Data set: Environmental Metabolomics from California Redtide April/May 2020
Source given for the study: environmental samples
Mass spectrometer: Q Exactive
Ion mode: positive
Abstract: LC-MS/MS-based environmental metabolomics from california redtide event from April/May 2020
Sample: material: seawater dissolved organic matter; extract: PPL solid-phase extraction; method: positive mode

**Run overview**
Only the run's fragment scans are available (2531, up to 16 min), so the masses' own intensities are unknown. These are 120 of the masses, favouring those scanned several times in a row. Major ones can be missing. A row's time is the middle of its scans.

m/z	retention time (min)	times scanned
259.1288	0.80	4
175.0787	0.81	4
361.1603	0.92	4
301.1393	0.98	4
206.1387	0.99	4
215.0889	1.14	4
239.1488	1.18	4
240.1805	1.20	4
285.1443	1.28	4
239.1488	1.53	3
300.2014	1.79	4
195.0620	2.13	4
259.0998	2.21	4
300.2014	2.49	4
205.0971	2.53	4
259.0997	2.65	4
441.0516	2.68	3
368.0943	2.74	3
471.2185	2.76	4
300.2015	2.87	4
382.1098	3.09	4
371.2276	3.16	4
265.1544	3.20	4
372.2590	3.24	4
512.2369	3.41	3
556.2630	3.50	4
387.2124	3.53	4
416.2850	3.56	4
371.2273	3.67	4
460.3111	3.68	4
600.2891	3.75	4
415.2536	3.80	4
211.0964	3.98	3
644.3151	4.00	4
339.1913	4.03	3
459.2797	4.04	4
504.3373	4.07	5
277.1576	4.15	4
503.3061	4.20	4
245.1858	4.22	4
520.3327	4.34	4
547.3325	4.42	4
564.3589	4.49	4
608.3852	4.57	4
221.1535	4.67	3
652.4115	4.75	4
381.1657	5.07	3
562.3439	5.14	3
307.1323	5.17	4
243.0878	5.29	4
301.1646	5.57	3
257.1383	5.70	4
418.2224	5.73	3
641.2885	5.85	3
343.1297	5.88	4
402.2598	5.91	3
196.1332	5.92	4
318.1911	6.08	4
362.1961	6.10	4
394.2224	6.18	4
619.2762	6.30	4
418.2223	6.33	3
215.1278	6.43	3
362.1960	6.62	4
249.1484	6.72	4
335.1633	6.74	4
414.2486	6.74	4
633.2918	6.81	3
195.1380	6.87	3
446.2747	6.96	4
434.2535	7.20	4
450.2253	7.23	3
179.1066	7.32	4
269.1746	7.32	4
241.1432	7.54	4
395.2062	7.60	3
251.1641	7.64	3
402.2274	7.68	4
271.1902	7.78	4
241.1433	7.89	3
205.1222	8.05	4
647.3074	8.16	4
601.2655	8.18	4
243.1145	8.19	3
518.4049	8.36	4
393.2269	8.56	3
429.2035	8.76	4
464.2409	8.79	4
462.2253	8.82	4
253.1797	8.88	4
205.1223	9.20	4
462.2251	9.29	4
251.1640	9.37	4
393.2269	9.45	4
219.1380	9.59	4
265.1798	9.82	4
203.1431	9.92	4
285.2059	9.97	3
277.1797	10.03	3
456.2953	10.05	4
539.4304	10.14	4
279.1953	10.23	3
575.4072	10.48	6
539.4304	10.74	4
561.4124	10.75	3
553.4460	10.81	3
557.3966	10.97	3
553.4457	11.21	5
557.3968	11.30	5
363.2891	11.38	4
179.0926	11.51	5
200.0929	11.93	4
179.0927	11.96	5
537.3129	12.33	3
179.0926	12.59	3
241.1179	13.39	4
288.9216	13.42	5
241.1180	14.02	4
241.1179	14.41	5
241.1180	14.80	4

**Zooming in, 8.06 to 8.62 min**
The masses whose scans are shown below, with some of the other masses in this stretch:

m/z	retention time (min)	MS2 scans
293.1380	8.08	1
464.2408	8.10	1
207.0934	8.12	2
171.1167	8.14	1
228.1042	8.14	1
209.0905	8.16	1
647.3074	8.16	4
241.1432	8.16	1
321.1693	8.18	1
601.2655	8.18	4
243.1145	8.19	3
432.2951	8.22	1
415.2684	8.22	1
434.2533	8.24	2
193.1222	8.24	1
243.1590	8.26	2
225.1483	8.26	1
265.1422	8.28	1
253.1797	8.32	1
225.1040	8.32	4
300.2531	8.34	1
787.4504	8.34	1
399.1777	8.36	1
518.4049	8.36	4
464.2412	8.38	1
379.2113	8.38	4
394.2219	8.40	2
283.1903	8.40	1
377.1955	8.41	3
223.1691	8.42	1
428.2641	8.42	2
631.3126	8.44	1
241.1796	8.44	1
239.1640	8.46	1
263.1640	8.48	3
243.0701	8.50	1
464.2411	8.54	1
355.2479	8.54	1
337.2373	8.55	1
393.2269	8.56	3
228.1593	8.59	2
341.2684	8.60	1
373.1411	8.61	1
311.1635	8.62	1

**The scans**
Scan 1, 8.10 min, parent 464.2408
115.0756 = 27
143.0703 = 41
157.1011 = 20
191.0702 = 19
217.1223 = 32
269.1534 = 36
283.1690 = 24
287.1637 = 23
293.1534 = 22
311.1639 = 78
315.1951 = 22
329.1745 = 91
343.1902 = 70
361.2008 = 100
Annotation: Fragments with one fitting formula: 157.1011 C12H13+, 143.0703 C7H11O3+, 115.0756 C6H11O2+.

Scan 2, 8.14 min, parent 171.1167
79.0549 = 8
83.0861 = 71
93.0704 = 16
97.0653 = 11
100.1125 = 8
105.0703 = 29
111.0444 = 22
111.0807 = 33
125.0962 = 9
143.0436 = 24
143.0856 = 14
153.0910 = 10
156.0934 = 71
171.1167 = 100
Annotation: Best ion formula, uncertain: C13H15+.

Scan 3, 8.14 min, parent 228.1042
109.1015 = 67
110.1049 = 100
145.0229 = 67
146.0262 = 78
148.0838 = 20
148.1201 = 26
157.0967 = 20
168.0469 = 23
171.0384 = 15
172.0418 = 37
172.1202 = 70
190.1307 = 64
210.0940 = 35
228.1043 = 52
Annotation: Mass differences fit H2O to 210.0940, C4H8 to 172.0418. Fragments with one fitting formula: 109.1015 C8H13+.

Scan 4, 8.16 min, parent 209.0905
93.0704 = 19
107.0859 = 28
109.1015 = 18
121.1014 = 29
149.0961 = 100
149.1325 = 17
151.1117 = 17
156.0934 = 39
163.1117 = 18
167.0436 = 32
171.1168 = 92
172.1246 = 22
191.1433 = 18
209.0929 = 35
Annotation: Mass differences fit C3H6 to 167.0436. Fragments with one fitting formula: 109.1015 C8H13+, 107.0859 C8H11+.

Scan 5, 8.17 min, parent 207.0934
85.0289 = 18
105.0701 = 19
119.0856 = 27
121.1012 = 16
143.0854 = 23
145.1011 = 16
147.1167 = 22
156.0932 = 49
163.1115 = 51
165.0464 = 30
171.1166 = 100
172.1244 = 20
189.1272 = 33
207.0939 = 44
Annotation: Composition C13H16Cl+; not identified further. This ion alone may not settle the call.

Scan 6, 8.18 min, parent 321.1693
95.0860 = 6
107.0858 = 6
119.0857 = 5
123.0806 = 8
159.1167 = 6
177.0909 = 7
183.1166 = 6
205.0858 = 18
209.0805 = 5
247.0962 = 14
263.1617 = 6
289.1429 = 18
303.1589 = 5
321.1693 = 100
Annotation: Composition C18H25O5+; not identified further.

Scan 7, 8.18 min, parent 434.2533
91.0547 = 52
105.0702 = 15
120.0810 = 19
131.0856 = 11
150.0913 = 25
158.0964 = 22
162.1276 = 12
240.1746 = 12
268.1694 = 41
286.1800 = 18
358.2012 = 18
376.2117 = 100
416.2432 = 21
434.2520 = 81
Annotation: Likely formula C24H35NO6 ([M+H]+, ion C24H36NO6+).

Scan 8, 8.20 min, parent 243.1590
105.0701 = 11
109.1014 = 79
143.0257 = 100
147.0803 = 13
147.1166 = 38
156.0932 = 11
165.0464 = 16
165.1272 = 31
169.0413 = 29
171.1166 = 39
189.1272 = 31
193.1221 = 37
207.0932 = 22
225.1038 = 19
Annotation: Likely formula C13H22O4 ([M+H]+, ion C13H23O4+).

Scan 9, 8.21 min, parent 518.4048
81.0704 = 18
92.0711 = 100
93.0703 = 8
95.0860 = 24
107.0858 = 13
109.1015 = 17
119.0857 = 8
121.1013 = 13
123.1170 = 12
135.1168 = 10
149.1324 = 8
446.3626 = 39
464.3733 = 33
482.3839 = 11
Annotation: Likely formula C28H55NO7 ([M+H]+, ion C28H56NO7+).

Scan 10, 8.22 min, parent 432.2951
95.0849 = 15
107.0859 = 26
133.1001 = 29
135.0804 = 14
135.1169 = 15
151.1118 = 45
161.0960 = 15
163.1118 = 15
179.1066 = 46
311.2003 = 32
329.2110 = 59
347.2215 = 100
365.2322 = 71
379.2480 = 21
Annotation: Likely formula C22H38O7 ([M+NH4]+, ion C22H42NO7+).

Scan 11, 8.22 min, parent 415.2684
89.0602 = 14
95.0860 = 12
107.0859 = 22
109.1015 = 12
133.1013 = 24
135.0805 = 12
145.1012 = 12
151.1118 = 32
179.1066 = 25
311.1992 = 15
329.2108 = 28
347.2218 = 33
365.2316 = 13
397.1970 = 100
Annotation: Comes out with scan 10, and the two masses fit one molecule, C22H38O7, as [M+NH4]+ there and [M+H]+ here. That would make the ion C22H39O7+.

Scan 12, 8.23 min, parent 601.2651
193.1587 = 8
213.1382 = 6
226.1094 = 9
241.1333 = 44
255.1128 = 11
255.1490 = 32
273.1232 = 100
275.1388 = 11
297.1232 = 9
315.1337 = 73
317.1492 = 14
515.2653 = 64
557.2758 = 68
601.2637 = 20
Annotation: Likely formula C33H36N4O7 ([M+H]+, ion C33H37N4O7+).

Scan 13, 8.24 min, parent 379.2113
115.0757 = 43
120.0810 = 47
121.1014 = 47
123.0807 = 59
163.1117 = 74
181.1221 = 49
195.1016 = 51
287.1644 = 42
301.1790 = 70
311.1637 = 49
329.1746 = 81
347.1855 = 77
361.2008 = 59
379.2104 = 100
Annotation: The ion is best explained as C21H31O6+.

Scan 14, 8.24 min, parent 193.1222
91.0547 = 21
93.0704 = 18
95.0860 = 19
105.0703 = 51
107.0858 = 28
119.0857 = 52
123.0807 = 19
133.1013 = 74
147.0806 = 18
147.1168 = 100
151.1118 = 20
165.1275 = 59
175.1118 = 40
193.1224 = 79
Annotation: Composition C12H17O2+; not identified further.

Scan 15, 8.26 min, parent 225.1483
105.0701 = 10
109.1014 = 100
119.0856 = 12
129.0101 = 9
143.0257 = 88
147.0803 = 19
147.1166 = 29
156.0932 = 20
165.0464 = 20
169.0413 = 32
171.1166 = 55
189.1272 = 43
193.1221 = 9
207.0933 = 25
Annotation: Likely formula C13H20O3 ([M+H]+, ion C13H21O3+). A better scan would help confirm this.

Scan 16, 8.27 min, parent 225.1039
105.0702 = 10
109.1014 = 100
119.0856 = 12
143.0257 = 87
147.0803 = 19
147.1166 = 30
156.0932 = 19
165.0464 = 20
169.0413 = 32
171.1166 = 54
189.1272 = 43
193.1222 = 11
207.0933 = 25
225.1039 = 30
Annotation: Likely formula C13H17ClO ([M+H]+, ion C13H18ClO+).

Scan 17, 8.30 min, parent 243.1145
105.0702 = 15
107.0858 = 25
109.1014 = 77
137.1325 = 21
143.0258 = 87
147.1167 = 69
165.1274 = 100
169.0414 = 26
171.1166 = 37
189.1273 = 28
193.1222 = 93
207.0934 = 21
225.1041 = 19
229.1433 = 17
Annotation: Likely formula C13H19ClO2 ([M+H]+, ion C13H20ClO2+).

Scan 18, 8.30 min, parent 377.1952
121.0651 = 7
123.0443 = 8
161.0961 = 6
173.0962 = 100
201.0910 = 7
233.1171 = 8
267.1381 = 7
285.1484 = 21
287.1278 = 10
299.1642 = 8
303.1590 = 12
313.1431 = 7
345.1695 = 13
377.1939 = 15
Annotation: Likely formula C21H28O6 ([M+H]+, ion C21H29O6+).

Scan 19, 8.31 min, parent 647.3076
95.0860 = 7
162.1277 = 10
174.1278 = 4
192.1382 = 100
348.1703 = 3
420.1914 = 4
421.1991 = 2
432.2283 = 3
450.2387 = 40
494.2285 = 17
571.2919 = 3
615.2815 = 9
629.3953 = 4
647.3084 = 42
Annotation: Likely formula C35H42N4O8 ([M+H]+, ion C35H43N4O8+).

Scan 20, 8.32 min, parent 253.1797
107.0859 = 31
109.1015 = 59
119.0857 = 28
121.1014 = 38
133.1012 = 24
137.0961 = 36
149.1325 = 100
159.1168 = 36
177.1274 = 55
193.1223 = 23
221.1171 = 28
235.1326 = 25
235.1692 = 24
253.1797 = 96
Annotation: Composition C15H25O3+; not identified further.

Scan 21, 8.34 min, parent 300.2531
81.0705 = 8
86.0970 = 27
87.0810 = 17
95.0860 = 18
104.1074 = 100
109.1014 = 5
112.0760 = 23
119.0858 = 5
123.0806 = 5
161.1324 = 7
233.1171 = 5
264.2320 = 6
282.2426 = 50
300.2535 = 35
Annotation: Likely formula C17H33NO3 ([M+H]+, ion C17H34NO3+).

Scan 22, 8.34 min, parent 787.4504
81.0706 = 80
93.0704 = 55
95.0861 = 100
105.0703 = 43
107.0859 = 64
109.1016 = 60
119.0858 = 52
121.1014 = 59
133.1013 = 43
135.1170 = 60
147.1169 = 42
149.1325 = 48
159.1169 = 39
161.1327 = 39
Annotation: Fragments with one fitting formula: 135.1170 C10H15+, 109.1016 C8H13+, 107.0859 C8H11+, 95.0861 C7H11+, 93.0704 C7H9+.

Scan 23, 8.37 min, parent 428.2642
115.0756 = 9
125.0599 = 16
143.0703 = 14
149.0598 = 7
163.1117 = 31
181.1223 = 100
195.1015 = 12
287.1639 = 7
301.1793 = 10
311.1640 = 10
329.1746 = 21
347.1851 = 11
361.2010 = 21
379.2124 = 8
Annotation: Likely formula C22H34O7 ([M+NH4]+, ion C22H38NO7+).

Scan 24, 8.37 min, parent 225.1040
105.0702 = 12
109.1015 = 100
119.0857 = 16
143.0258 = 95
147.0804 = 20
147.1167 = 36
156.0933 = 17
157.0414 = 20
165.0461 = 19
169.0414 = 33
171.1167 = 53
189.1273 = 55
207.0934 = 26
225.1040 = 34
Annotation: Likely formula C13H17ClO ([M+H]+, ion C13H18ClO+).

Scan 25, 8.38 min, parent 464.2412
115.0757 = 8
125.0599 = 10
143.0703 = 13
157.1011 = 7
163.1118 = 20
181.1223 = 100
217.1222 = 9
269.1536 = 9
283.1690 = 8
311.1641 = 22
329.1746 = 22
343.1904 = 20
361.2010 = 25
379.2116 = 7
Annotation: Formula candidates: C21H39NO8P+ 0.27. Fragments with one fitting formula: 163.1118 C11H15O+, 157.1011 C12H13+, 143.0703 C7H11O3+, 125.0599 C7H9O2+, 115.0757 C6H11O2+.

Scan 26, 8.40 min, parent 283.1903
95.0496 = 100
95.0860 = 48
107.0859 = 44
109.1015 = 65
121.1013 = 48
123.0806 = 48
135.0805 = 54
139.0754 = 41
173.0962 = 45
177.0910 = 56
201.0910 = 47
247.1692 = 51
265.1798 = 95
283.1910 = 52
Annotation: Likely formula C16H26O4 ([M+H]+, ion C16H27O4+).

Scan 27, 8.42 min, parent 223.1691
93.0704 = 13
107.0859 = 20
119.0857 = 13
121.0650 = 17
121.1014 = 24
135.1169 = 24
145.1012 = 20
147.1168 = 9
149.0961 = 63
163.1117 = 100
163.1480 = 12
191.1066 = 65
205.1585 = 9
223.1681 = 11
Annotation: Composition C14H23O2+; not identified further.

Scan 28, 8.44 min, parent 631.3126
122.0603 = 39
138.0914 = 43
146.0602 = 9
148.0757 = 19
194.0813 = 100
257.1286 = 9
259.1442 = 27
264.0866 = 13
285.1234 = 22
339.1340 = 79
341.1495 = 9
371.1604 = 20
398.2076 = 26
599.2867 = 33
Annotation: Likely formula C35H42N4O7 ([M+H]+, ion C35H43N4O7+).

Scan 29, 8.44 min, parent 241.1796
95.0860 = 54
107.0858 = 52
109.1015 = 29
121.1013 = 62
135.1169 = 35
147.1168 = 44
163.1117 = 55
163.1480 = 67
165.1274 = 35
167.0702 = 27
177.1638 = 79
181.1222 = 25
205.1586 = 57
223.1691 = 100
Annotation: Likely formula C14H24O3 ([M+H]+, ion C14H25O3+).

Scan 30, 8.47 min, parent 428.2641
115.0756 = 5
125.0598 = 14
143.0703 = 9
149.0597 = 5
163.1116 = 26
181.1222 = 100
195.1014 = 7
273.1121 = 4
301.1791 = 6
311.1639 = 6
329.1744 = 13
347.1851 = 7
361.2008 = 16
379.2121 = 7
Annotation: Likely formula C22H34O7 ([M+NH4]+, ion C22H38NO7+).

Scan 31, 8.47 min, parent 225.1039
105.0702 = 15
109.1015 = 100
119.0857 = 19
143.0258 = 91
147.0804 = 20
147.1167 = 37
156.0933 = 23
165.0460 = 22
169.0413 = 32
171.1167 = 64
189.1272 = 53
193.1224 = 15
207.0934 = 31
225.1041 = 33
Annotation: Likely formula C13H17ClO ([M+H]+, ion C13H18ClO+).

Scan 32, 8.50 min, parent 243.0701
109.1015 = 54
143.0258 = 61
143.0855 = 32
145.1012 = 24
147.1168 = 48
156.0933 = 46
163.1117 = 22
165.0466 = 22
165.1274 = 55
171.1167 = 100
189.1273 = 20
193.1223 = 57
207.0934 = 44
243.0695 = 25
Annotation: Mass differences fit HCl to 207.0934. Fragments with one fitting formula: 163.1117 C11H15O+, 147.1168 C11H15+, 109.1015 C8H13+.

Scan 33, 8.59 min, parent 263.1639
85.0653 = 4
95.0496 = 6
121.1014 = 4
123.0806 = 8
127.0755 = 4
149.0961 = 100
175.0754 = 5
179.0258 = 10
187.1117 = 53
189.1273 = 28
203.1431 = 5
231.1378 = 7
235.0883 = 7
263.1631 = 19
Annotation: Composition C16H23O3+; not identified further.

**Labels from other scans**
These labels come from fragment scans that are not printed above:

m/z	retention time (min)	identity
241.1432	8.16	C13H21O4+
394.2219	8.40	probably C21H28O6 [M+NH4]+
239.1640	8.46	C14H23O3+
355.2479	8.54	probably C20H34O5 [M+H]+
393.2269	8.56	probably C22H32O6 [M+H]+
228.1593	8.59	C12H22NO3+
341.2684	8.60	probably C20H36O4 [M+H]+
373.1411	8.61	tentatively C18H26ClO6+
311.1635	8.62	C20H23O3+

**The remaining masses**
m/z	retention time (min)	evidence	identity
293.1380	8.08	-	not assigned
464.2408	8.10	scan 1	not assigned
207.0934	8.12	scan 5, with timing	probably [M+H-2H2O]+ of the molecule that gives 243.1145 (C13H19ClO2)
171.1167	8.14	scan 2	tentatively C13H15+
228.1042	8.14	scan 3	not assigned
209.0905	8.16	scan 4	not assigned
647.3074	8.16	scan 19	probably C35H42N4O8 [M+H]+
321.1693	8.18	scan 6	C18H25O5+
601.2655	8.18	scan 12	probably C33H36N4O7 [M+H]+
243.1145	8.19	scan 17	probably C13H19ClO2 [M+H]+
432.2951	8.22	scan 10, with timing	probably [M+NH4]+ of the molecule that gives 415.2684 (C22H38O7)
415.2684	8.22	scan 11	probably C22H38O7 [M+H]+
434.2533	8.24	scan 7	probably C24H35NO6 [M+H]+
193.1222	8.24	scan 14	C12H17O2+
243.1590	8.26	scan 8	probably C13H22O4 [M+H]+
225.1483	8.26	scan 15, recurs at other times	probably C13H20O3 [M+H]+ (perhaps background, or a peak's tail)
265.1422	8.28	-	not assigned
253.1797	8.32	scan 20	C15H25O3+
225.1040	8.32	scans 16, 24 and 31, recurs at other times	probably C13H17ClO [M+H]+ (perhaps background, or a peak's tail)
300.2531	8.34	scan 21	probably C17H33NO3 [M+H]+
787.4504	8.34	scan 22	not assigned
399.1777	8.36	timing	probably [M+Na]+ of the molecule that gives 394.2219 (C21H28O6)
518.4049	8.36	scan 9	probably C28H55NO7 [M+H]+
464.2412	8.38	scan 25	not assigned
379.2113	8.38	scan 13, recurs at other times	C21H31O6+ (perhaps background, or a peak's tail)
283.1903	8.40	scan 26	probably C16H26O4 [M+H]+
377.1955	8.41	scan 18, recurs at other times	probably C21H28O6 [M+H]+ (perhaps background, or a peak's tail)
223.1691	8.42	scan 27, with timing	probably [M+H-H2O]+ of the molecule that gives 241.1796 (C14H24O3)
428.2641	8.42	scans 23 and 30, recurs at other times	probably C22H34O7 [M+NH4]+ (perhaps background, or a peak's tail)
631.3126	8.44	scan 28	probably C35H42N4O7 [M+H]+
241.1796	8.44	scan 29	probably C14H24O3 [M+H]+
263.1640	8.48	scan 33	C16H23O3+
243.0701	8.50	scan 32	not assigned
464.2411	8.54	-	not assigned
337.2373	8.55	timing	probably [M+H-H2O]+ of the molecule that gives 355.2479 (C20H34O5)

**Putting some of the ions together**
- At 8.19 min, 2 masses probably come from one molecule, C13H19ClO2: 243.1145 [M+H]+ and 207.0934 [M+H-2H2O]+.
- At 8.22 min, 2 masses probably come from one molecule, C22H38O7: 415.2684 [M+H]+ and 432.2951 [M+NH4]+.
- At 8.40 min, 2 masses probably come from one molecule, C21H28O6: 394.2219 [M+NH4]+ and 399.1777 [M+Na]+.
- At 8.44 min, 2 masses probably come from one molecule, C14H24O3: 241.1796 [M+H]+ and 223.1691 [M+H-H2O]+.
- At 8.54 min, 2 masses probably come from one molecule, C20H34O5: 355.2479 [M+H]+ and 337.2373 [M+H-H2O]+.